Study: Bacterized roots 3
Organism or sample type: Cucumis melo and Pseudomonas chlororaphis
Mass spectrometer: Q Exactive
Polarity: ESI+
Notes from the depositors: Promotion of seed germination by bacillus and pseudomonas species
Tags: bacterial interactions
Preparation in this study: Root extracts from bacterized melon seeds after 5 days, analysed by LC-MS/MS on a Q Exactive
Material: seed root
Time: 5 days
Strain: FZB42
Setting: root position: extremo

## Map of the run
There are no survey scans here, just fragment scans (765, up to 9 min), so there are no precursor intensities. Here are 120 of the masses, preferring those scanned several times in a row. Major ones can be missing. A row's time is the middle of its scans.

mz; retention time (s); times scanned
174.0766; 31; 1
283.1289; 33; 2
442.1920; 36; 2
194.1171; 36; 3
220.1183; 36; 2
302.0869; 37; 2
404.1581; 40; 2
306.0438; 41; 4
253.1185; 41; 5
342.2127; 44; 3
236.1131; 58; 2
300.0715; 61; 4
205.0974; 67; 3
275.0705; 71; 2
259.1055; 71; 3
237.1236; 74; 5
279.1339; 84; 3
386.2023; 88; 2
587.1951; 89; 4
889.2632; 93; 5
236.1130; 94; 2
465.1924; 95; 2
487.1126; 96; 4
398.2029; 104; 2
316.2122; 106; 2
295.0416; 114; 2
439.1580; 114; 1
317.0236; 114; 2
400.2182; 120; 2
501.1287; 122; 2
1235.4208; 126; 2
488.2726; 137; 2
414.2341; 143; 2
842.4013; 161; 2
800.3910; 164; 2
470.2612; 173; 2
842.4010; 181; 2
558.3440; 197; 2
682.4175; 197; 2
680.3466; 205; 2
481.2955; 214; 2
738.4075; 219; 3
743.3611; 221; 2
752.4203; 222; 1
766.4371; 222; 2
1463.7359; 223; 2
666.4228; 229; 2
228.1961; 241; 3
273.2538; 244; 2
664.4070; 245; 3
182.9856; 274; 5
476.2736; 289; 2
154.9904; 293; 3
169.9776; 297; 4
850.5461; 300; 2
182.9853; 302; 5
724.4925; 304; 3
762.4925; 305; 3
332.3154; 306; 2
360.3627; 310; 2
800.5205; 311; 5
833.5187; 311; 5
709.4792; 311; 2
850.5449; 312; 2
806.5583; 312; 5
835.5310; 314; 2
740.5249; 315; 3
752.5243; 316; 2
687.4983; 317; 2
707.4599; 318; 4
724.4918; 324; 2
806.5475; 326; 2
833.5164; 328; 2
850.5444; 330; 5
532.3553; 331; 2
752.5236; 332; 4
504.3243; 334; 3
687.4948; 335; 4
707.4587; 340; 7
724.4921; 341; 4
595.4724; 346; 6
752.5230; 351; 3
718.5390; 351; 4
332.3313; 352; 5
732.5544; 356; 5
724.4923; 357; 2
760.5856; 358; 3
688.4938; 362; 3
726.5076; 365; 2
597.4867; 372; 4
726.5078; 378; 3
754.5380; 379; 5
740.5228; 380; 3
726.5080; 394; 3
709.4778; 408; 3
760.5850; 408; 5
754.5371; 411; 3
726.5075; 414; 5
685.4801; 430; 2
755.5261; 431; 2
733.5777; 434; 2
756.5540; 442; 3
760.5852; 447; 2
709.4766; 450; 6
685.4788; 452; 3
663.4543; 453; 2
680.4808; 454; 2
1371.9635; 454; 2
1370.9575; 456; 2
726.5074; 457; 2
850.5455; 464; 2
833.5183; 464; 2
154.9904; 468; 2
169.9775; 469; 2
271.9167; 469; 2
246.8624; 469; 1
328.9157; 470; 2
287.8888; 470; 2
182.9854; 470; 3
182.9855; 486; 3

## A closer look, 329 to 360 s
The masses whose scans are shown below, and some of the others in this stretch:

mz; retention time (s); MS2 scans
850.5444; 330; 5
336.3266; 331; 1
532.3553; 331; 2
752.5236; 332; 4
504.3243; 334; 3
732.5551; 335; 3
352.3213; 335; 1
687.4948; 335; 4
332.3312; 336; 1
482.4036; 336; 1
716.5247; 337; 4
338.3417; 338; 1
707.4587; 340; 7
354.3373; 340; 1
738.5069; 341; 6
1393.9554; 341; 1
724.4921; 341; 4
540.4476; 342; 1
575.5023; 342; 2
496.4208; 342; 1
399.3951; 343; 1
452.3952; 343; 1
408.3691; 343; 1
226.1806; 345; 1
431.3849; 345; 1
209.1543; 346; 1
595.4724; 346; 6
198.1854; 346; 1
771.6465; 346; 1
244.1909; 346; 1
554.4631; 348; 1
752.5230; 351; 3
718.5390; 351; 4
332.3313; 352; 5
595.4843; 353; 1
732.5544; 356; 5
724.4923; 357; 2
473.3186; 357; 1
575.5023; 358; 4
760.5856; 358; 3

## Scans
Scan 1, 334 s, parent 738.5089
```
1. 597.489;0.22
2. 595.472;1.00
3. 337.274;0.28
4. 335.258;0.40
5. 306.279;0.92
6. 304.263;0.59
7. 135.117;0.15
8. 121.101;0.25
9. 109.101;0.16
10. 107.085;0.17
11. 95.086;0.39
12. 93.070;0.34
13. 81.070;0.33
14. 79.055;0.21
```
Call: Tentatively the lipid PE 36:5 (C41H72NO8P, [M+H]+). (p = 0.53).
Fragment ions:
597.489 = C39H65O4+
337.274 = C21H37O3+
335.258 = C21H35O3+
306.279 = C20H36NO+
304.263 = C20H34NO+
135.117 = C10H15+
121.101 = C9H13+
109.101 = C8H13+
107.085 = C8H11+
95.086 = C7H11+
93.070 = C7H9+
81.070 = C6H9+
79.055 = C6H7+

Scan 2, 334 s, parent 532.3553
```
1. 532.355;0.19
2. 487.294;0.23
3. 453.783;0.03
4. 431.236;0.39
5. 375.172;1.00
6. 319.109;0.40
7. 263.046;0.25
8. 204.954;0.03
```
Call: Ranked ion formulas (unconfirmed): C31H51NO4P+, score 0.86. The first would be C31H50NO4P as [M+H]+. Under C31H51NO4P+: fragments: 431.236 C25H36O4P+, 375.172 C21H28O4P+, 319.109 C17H20O4P+, 263.046 C13H12O4P+. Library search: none.

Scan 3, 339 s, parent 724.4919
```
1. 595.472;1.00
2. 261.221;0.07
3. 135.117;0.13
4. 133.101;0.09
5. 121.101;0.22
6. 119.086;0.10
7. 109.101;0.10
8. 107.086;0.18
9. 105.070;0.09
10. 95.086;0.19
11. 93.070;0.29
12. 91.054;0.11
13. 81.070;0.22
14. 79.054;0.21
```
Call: Tentative composition C40H71NO8P+. (p = 0.86).
Fragment ions:
261.221 = C18H29O+
135.117 = C10H15+
133.101 = C10H13+
121.101 = C9H13+
119.086 = C9H11+
109.101 = C8H13+
107.086 = C8H11+
105.070 = C8H9+
95.086 = C7H11+
93.070 = C7H9+
91.054 = C7H7+
81.070 = C6H9+
79.054 = C6H7+

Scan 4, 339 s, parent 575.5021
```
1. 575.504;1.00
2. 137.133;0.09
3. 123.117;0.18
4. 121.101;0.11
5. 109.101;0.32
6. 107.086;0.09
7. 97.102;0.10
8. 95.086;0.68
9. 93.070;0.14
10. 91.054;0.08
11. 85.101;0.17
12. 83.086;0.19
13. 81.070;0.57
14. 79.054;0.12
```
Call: Ranked ion formulas (unconfirmed): C37H67O4+, score 0.55. Under C37H67O4+: assigned product ions: 137.133 C10H17+, 123.117 C9H15+, 121.101 C9H13+, 109.101 C8H13+, 107.086 C8H11+, 97.102 C7H13+, 95.086 C7H11+, 93.070 C7H9+, 91.054 C7H7+, 85.101 C6H13+, 83.086 C6H11+, 81.070 C6H9+, 79.054 C6H7+. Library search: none.

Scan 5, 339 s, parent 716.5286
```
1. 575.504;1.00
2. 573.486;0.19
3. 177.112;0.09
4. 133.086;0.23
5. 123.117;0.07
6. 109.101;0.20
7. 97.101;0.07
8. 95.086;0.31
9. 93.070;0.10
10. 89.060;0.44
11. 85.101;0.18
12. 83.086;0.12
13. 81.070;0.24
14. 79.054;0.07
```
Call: Fragments with one fitting formula: 133.086 C6H13O3+, 123.117 C9H15+, 109.101 C8H13+, 97.101 C7H13+, 95.086 C7H11+, 93.070 C7H9+, 89.060 C4H9O2+, 85.101 C6H13+, 83.086 C6H11+, 81.070 C6H9+, 79.054 C6H7+. Often a marker: 133.086 (polyethylene glycol unit), 89.060 (polyethylene glycol unit); isomers are possible. Ranked ion formulas (unconfirmed): C39H74NO10+, score 0.26. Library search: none.

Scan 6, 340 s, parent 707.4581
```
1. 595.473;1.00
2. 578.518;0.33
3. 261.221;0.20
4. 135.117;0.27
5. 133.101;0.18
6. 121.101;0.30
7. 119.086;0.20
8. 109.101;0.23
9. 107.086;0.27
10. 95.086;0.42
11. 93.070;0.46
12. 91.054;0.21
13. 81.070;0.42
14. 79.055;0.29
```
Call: Fragments with one fitting formula: 135.117 C10H15+, 133.101 C10H13+, 121.101 C9H13+, 119.086 C9H11+, 109.101 C8H13+, 107.086 C8H11+, 95.086 C7H11+, 93.070 C7H9+, 91.054 C7H7+, 81.070 C6H9+, 79.055 C6H7+. Often a marker: 91.054 (benzyl or tropylium); isomers are possible. No formula scored well. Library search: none.

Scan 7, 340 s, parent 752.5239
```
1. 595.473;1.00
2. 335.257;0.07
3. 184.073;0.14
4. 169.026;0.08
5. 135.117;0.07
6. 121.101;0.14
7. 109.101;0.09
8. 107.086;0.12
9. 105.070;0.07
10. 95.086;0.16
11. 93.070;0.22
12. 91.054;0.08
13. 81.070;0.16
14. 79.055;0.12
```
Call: Tentatively CCC=CCC=CCC=CCC=CCCCCC(=O)OC(COC(=O)CCCCCCCC=CCC=CCCCCCC)COP(=O)(O)OCC or a related isomer (C42H71O8P, [M+NH4]+). (p = 0.52).
Fragment ions:
335.257 = C21H35O3+
184.073 = C5H15NO4P+
169.026 = C4H10O5P+
135.117 = C10H15+
121.101 = C9H13+
109.101 = C8H13+
107.086 = C8H11+
105.070 = C8H9+
95.086 = C7H11+
93.070 = C7H9+
91.054 = C7H7+
81.070 = C6H9+
79.055 = C6H7+

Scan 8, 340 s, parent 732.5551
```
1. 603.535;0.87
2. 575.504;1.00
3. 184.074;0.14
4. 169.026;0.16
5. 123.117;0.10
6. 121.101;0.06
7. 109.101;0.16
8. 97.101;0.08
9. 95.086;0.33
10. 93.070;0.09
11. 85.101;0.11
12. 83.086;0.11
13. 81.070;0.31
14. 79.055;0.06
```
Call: Ion C40H79NO8P+, likely [M+NH4]+ of C40H75O8P; structure open. (p = 0.98). Class: Glycerophospholipids.
Fragment ions:
603.535 = C39H71O4+
575.504 = C37H67O4+
184.074 = C5H15NO4P+
169.026 = C4H10O5P+
123.117 = C9H15+
121.101 = C9H13+
109.101 = C8H13+
97.101 = C7H13+
95.086 = C7H11+
93.070 = C7H9+
85.101 = C6H13+
83.086 = C6H11+
81.070 = C6H9+
79.055 = C6H7+

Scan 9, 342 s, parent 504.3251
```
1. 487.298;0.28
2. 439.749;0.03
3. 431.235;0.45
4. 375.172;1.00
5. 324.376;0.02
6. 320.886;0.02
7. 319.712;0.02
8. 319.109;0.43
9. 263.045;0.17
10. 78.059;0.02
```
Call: Tentatively CC(C)(C)c1cc2c(c(C(C)(C)C)c1)OP(=O)(O)Oc1c(cc(C(C)(C)C)cc1C(C)(C)C)C2 (C29H43O4P, [M+NH4]+). (p = 0.63).
Fragment ions:
487.298 = C29H44O4P+ (NH3 lost)
431.235 = C25H36O4P+ (C4H11N lost)
375.172 = C21H28O4P+
319.109 = C17H20O4P+
Ranked candidates for C29H43O4P [M+NH4]+:
CC(C)(C)c1cc2c(c(C(C)(C)C)c1)OP(=O)(O)Oc1c(cc(C(C)(C)C)cc1C(C)(C)C)C2: 63%
none of these: 37%

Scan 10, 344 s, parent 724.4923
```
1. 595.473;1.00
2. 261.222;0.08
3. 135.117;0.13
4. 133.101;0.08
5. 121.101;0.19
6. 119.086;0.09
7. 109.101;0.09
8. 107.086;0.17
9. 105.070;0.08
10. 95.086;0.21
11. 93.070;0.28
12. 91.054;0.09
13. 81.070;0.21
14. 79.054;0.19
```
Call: Tentative composition C40H71NO8P+. (p = 0.86).
Fragment ions:
261.222 = C18H29O+
135.117 = C10H15+
133.101 = C10H13+
121.101 = C9H13+
119.086 = C9H11+
109.101 = C8H13+
107.086 = C8H11+
105.070 = C8H9+
95.086 = C7H11+
93.070 = C7H9+
91.054 = C7H7+
81.070 = C6H9+
79.054 = C6H7+

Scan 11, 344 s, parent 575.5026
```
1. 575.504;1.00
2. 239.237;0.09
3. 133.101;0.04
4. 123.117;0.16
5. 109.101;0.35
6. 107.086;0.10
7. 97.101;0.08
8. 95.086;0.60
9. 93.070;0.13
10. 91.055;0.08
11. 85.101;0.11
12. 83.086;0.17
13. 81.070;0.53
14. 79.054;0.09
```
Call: Tentative composition C37H67O4+. The call may need more than this one scan. (p = 0.55).
Fragment ions:
575.504 = precursor
239.237 = C16H31O+
133.101 = C10H13+
123.117 = C9H15+
109.101 = C8H13+
107.086 = C8H11+
97.101 = C7H13+
95.086 = C7H11+
93.070 = C7H9+
91.055 = C7H7+
85.101 = C6H13+
83.086 = C6H11+
81.070 = C6H9+
79.054 = C6H7+

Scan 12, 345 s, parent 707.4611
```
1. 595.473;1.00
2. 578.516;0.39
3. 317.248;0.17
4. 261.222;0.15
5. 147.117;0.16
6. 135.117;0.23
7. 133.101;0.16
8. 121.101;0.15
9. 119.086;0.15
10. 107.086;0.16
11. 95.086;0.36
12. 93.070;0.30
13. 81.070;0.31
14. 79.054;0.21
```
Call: Tentative composition C38H69NaO8P+. A better scan would help confirm this. (p = 0.81).
Fragment ions:
317.248 = C21H33O2+
261.222 = C18H29O+
147.117 = C11H15+
135.117 = C10H15+
133.101 = C10H13+
121.101 = C9H13+
119.086 = C9H11+
107.086 = C8H11+
95.086 = C7H11+
93.070 = C7H9+
81.070 = C6H9+
79.054 = C6H7+

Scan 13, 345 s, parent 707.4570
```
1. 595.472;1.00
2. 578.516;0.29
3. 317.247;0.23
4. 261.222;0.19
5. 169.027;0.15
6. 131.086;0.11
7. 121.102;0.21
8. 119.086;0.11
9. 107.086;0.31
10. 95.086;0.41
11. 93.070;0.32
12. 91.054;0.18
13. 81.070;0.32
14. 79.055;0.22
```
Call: Fragments with one fitting formula: 131.086 C10H11+, 121.102 C9H13+, 119.086 C9H11+, 107.086 C8H11+, 95.086 C7H11+, 93.070 C7H9+, 91.054 C7H7+, 81.070 C6H9+, 79.055 C6H7+. Often a marker: 91.054 (benzyl or tropylium); isomers are possible. No formula scored well. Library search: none.

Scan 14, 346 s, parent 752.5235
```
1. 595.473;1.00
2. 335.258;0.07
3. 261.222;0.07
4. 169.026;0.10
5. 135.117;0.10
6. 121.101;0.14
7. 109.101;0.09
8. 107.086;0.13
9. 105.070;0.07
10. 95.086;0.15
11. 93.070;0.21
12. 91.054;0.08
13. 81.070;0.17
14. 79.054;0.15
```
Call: Tentatively CCC=CCC=CCC=CCC=CCCCCC(=O)OC(COC(=O)CCCCCCCC=CCC=CCCCCCC)COP(=O)(O)OCC or a related isomer (C42H71O8P, [M+NH4]+). (p = 0.52).
Fragment ions:
335.258 = C21H35O3+
261.222 = C18H29O+
169.026 = C4H10O5P+
135.117 = C10H15+
121.101 = C9H13+
109.101 = C8H13+
107.086 = C8H11+
105.070 = C8H9+
95.086 = C7H11+
93.070 = C7H9+
91.054 = C7H7+
81.070 = C6H9+
79.054 = C6H7+

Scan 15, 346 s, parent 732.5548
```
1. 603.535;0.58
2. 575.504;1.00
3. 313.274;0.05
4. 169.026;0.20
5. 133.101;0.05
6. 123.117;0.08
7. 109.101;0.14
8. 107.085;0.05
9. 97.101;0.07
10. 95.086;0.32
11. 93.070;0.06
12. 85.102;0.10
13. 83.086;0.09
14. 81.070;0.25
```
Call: Ion C40H79NO8P+, likely [M+NH4]+ of C40H75O8P; structure open. (p = 0.98). Class: Glycerophospholipids.
Fragment ions:
603.535 = C39H71O4+
575.504 = C37H67O4+
313.274 = C19H37O3+
169.026 = C4H10O5P+
133.101 = C10H13+
123.117 = C9H15+
109.101 = C8H13+
107.085 = C8H11+
97.101 = C7H13+
95.086 = C7H11+
93.070 = C7H9+
85.102 = C6H13+
83.086 = C6H11+
81.070 = C6H9+

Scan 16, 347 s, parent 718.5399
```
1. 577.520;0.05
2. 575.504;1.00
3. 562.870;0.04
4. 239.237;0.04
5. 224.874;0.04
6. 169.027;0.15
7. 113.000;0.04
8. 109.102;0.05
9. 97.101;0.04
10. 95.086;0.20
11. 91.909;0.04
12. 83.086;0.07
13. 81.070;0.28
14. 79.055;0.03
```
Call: Tentatively 1-palmitoyl-2-linoleoyl-glycero-3-phosphoethanol, CCCCCC=CCC=CCCCCCCCC(=O)OC(COC(=O)CCCCCCCCCCCCCCC)COP(=O)(O)OCC or a related isomer (C39H73O8P, [M+NH4]+). (p = 0.64).
Fragment ions:
577.520 = C37H69O4+
575.504 = C37H67O4+
169.027 = C4H10O5P+
113.000 = CH6O4P+
109.102 = C8H13+
97.101 = C7H13+
95.086 = C7H11+
83.086 = C6H11+
81.070 = C6H9+

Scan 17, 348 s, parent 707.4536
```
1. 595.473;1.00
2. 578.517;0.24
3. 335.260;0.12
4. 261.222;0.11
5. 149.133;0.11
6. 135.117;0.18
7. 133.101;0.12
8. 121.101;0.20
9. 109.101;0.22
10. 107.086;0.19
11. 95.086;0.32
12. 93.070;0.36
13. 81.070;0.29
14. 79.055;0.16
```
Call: Fragments with one fitting formula: 149.133 C11H17+, 135.117 C10H15+, 133.101 C10H13+, 121.101 C9H13+, 109.101 C8H13+, 107.086 C8H11+, 95.086 C7H11+, 93.070 C7H9+, 81.070 C6H9+, 79.055 C6H7+. Ranked ion formulas (unconfirmed): C43H63O8+, score 0.44. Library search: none.

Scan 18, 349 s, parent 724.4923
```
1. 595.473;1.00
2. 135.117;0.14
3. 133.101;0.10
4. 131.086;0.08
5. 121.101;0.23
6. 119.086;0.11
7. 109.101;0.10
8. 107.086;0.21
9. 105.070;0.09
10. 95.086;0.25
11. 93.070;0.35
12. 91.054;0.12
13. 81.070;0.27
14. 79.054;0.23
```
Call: Tentative composition C40H71NO8P+. (p = 0.86).
Fragment ions:
135.117 = C10H15+
133.101 = C10H13+
131.086 = C10H11+
121.101 = C9H13+
119.086 = C9H11+
109.101 = C8H13+
107.086 = C8H11+
105.070 = C8H9+
95.086 = C7H11+
93.070 = C7H9+
91.054 = C7H7+
81.070 = C6H9+
79.054 = C6H7+

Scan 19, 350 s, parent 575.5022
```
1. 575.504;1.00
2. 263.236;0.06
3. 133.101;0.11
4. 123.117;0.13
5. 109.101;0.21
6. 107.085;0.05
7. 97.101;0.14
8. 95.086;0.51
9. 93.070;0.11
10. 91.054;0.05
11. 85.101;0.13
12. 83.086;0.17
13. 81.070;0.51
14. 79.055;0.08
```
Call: Fragments with one fitting formula: 133.101 C10H13+, 123.117 C9H15+, 109.101 C8H13+, 107.085 C8H11+, 97.101 C7H13+, 95.086 C7H11+, 93.070 C7H9+, 91.054 C7H7+, 85.101 C6H13+, 83.086 C6H11+, 81.070 C6H9+, 79.055 C6H7+. Ranked ion formulas (unconfirmed): C37H67O4+, score 0.49. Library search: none.

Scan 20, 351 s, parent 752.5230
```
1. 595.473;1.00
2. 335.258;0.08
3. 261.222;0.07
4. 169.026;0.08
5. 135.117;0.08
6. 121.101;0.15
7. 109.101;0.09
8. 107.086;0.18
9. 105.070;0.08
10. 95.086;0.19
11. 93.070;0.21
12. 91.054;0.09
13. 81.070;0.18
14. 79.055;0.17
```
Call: Tentatively CCC=CCC=CCC=CCC=CCCCCC(=O)OC(COC(=O)CCCCCCCC=CCC=CCCCCCC)COP(=O)(O)OCC or a related isomer (C42H71O8P, [M+NH4]+). (p = 0.52).
Fragment ions:
335.258 = C21H35O3+
261.222 = C18H29O+
169.026 = C4H10O5P+
135.117 = C10H15+
121.101 = C9H13+
109.101 = C8H13+
107.086 = C8H11+
105.070 = C8H9+
95.086 = C7H11+
93.070 = C7H9+
91.054 = C7H7+
81.070 = C6H9+
79.055 = C6H7+

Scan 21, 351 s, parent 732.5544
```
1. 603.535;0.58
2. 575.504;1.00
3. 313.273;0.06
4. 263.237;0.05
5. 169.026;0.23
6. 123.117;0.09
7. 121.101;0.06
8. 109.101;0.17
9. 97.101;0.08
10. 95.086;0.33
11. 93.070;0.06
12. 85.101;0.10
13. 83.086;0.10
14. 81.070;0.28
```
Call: Ion C40H79NO8P+, likely [M+NH4]+ of C40H75O8P; structure open. (p = 0.98). Class: Glycerophospholipids.
Fragment ions:
603.535 = C39H71O4+
575.504 = C37H67O4+
313.273 = C19H37O3+
263.237 = C18H31O+
169.026 = C4H10O5P+
123.117 = C9H15+
121.101 = C9H13+
109.101 = C8H13+
97.101 = C7H13+
95.086 = C7H11+
93.070 = C7H9+
85.101 = C6H13+
83.086 = C6H11+
81.070 = C6H9+

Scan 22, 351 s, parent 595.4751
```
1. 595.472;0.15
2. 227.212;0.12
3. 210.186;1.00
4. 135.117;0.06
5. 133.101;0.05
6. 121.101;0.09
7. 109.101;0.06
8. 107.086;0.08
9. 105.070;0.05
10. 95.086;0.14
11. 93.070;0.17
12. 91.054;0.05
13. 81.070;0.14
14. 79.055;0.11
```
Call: Fragments with one fitting formula: 135.117 C10H15+, 133.101 C10H13+, 121.101 C9H13+, 109.101 C8H13+, 107.086 C8H11+, 95.086 C7H11+, 93.070 C7H9+, 91.054 C7H7+, 81.070 C6H9+, 79.055 C6H7+. No formula scored well. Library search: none.

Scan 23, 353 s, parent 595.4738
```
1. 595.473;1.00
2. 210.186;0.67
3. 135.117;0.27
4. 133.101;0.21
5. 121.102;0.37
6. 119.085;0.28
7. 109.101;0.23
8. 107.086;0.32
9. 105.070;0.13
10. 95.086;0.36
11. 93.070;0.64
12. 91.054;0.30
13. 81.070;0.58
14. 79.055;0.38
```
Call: Tentative composition C39H63O4+. This ion alone may not settle the call. (p = 0.80).
Fragment ions:
595.473 = precursor
135.117 = C10H15+
133.101 = C10H13+
121.102 = C9H13+
119.085 = C9H11+
109.101 = C8H13+
107.086 = C8H11+
105.070 = C8H9+
95.086 = C7H11+
93.070 = C7H9+
91.054 = C7H7+
81.070 = C6H9+
79.055 = C6H7+

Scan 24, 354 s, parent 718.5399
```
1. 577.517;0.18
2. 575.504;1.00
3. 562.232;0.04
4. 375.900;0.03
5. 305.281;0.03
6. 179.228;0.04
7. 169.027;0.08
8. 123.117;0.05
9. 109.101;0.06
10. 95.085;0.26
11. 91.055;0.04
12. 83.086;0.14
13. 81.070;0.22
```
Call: Tentatively 1-palmitoyl-2-linoleoyl-glycero-3-phosphoethanol, CCCCCC=CCC=CCCCCCCCC(=O)OC(COC(=O)CCCCCCCCCCCCCCC)COP(=O)(O)OCC or a related isomer (C39H73O8P, [M+NH4]+). (p = 0.64). Class: Glycerophospholipids.
Fragment ions:
577.517 = C37H69O4+
575.504 = C37H67O4+
169.027 = C4H10O5P+
123.117 = C9H15+
109.101 = C8H13+
95.085 = C7H11+
91.055 = C7H7+
83.086 = C6H11+
81.070 = C6H9+

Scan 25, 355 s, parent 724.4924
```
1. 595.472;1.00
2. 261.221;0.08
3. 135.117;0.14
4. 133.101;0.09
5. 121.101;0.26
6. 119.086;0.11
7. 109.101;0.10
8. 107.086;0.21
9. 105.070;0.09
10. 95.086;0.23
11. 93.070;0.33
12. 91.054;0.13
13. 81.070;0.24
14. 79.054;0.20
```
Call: Tentative composition C40H71NO8P+. (p = 0.86).
Fragment ions:
261.221 = C18H29O+
135.117 = C10H15+
133.101 = C10H13+
121.101 = C9H13+
119.086 = C9H11+
109.101 = C8H13+
107.086 = C8H11+
105.070 = C8H9+
95.086 = C7H11+
93.070 = C7H9+
91.054 = C7H7+
81.070 = C6H9+
79.054 = C6H7+

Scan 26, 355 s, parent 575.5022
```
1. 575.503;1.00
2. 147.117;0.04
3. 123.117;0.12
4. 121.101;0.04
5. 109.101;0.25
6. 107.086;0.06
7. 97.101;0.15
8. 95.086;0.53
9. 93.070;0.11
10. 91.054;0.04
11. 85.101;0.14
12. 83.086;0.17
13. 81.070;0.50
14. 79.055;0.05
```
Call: Tentative composition C37H67O4+. The call may need more than this one scan. (p = 0.67).
Fragment ions:
575.503 = precursor
147.117 = C11H15+
123.117 = C9H15+
121.101 = C9H13+
109.101 = C8H13+
107.086 = C8H11+
97.101 = C7H13+
95.086 = C7H11+
93.070 = C7H9+
91.054 = C7H7+
85.101 = C6H13+
83.086 = C6H11+
81.070 = C6H9+
79.055 = C6H7+

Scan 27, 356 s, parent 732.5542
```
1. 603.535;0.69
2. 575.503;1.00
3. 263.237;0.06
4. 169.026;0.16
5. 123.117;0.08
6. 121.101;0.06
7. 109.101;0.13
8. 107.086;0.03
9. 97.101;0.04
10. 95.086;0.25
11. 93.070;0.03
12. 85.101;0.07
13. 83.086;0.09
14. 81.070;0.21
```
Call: Ion C40H79NO8P+, likely [M+NH4]+ of C40H75O8P; structure open. (p = 0.98). Class: Glycerophospholipids.
Fragment ions:
603.535 = C39H71O4+
575.503 = C37H67O4+
263.237 = C18H31O+
169.026 = C4H10O5P+
123.117 = C9H15+
121.101 = C9H13+
109.101 = C8H13+
95.086 = C7H11+
85.101 = C6H13+
83.086 = C6H11+
81.070 = C6H9+

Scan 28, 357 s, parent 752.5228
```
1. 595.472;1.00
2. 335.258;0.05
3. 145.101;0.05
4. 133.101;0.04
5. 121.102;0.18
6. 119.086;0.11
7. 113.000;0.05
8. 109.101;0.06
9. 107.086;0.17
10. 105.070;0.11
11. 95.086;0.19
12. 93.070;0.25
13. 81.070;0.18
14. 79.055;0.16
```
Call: Tentatively CCC=CCC=CCC=CCC=CCCCCC(=O)OC(COC(=O)CCCCCCCC=CCC=CCCCCCC)COP(=O)(O)OCC or a related isomer (C42H71O8P, [M+NH4]+). (p = 0.52).
Fragment ions:
335.258 = C21H35O3+
145.101 = C11H13+
133.101 = C10H13+
121.102 = C9H13+
119.086 = C9H11+
113.000 = CH6O4P+
109.101 = C8H13+
107.086 = C8H11+
105.070 = C8H9+
95.086 = C7H11+
93.070 = C7H9+
81.070 = C6H9+
79.055 = C6H7+

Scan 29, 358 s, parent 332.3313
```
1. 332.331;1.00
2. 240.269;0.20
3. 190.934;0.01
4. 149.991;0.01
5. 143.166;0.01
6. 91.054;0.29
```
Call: Tentatively Benzyl-dimethyl-tetradecylammonium, CCCCCCCCCCCCCC[N+](C)(C)Cc1ccccc1 or a related isomer (C23H42N, [M]+). (p = 0.63). Class: Benzene and substituted derivatives.
Fragment ions:
332.331 = precursor
240.269 = C16H34N+ (C7H8 lost)
91.054 = C7H7+

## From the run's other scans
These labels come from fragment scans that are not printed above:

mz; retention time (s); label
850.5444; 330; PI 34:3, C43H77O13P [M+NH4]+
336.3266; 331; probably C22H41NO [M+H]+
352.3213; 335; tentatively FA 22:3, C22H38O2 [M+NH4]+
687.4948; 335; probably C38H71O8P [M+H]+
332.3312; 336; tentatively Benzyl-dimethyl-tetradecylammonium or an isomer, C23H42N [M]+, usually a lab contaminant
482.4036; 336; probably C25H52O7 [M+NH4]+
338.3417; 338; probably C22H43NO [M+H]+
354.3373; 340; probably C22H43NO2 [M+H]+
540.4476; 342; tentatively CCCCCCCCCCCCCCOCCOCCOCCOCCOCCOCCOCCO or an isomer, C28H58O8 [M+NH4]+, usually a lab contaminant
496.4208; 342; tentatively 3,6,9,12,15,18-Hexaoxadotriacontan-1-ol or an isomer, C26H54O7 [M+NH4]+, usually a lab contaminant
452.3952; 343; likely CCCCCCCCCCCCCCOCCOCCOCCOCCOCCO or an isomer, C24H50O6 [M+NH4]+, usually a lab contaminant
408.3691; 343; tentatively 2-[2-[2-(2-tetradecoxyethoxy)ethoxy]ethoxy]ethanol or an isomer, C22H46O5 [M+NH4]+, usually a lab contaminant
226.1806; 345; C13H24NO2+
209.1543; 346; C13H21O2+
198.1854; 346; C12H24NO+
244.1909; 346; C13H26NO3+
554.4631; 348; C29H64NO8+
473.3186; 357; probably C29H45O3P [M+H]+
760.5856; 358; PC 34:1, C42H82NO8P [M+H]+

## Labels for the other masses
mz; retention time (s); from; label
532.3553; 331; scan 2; not assigned
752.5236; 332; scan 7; tentatively CCC=CCC=CCC=CCC=CCCCCC(=O)OC(COC(=O)CCCCCCCC=CCC=CCCCCCC)COP(=O)(O)OCC or an isomer, C42H71O8P [M+NH4]+
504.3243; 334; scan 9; tentatively CC(C)(C)c1cc2c(c(C(C)(C)C)c1)OP(=O)(O)Oc1c(cc(C(C)(C)C)cc1C(C)(C)C)C2, C29H43O4P [M+NH4]+, usually a lab contaminant
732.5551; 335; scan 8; probably C40H75O8P [M+NH4]+
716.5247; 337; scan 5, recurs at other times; not assigned (perhaps background, or a peak's tail)
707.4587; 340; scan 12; tentatively C38H69NaO8P+
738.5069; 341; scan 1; tentatively PE 36:5, C41H72NO8P [M+H]+
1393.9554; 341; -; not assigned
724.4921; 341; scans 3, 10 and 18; tentatively C40H71NO8P+
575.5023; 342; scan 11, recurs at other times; tentatively C37H67O4+ (perhaps background, or a peak's tail)
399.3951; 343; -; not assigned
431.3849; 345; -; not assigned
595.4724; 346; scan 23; tentatively C39H63O4+
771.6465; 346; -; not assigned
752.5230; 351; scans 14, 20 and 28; tentatively CCC=CCC=CCC=CCC=CCCCCC(=O)OC(COC(=O)CCCCCCCC=CCC=CCCCCCC)COP(=O)(O)OCC or an isomer, C42H71O8P [M+NH4]+
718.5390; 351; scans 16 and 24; tentatively 1-palmitoyl-2-linoleoyl-glycero-3-phosphoethanol or an isomer, C39H73O8P [M+NH4]+
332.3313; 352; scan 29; tentatively Benzyl-dimethyl-tetradecylammonium or an isomer, C23H42N [M]+, usually a lab contaminant
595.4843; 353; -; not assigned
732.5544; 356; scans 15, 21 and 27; probably C40H75O8P [M+NH4]+
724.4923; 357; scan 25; tentatively C40H71NO8P+
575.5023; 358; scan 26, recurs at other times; tentatively C37H67O4+ (perhaps background, or a peak's tail)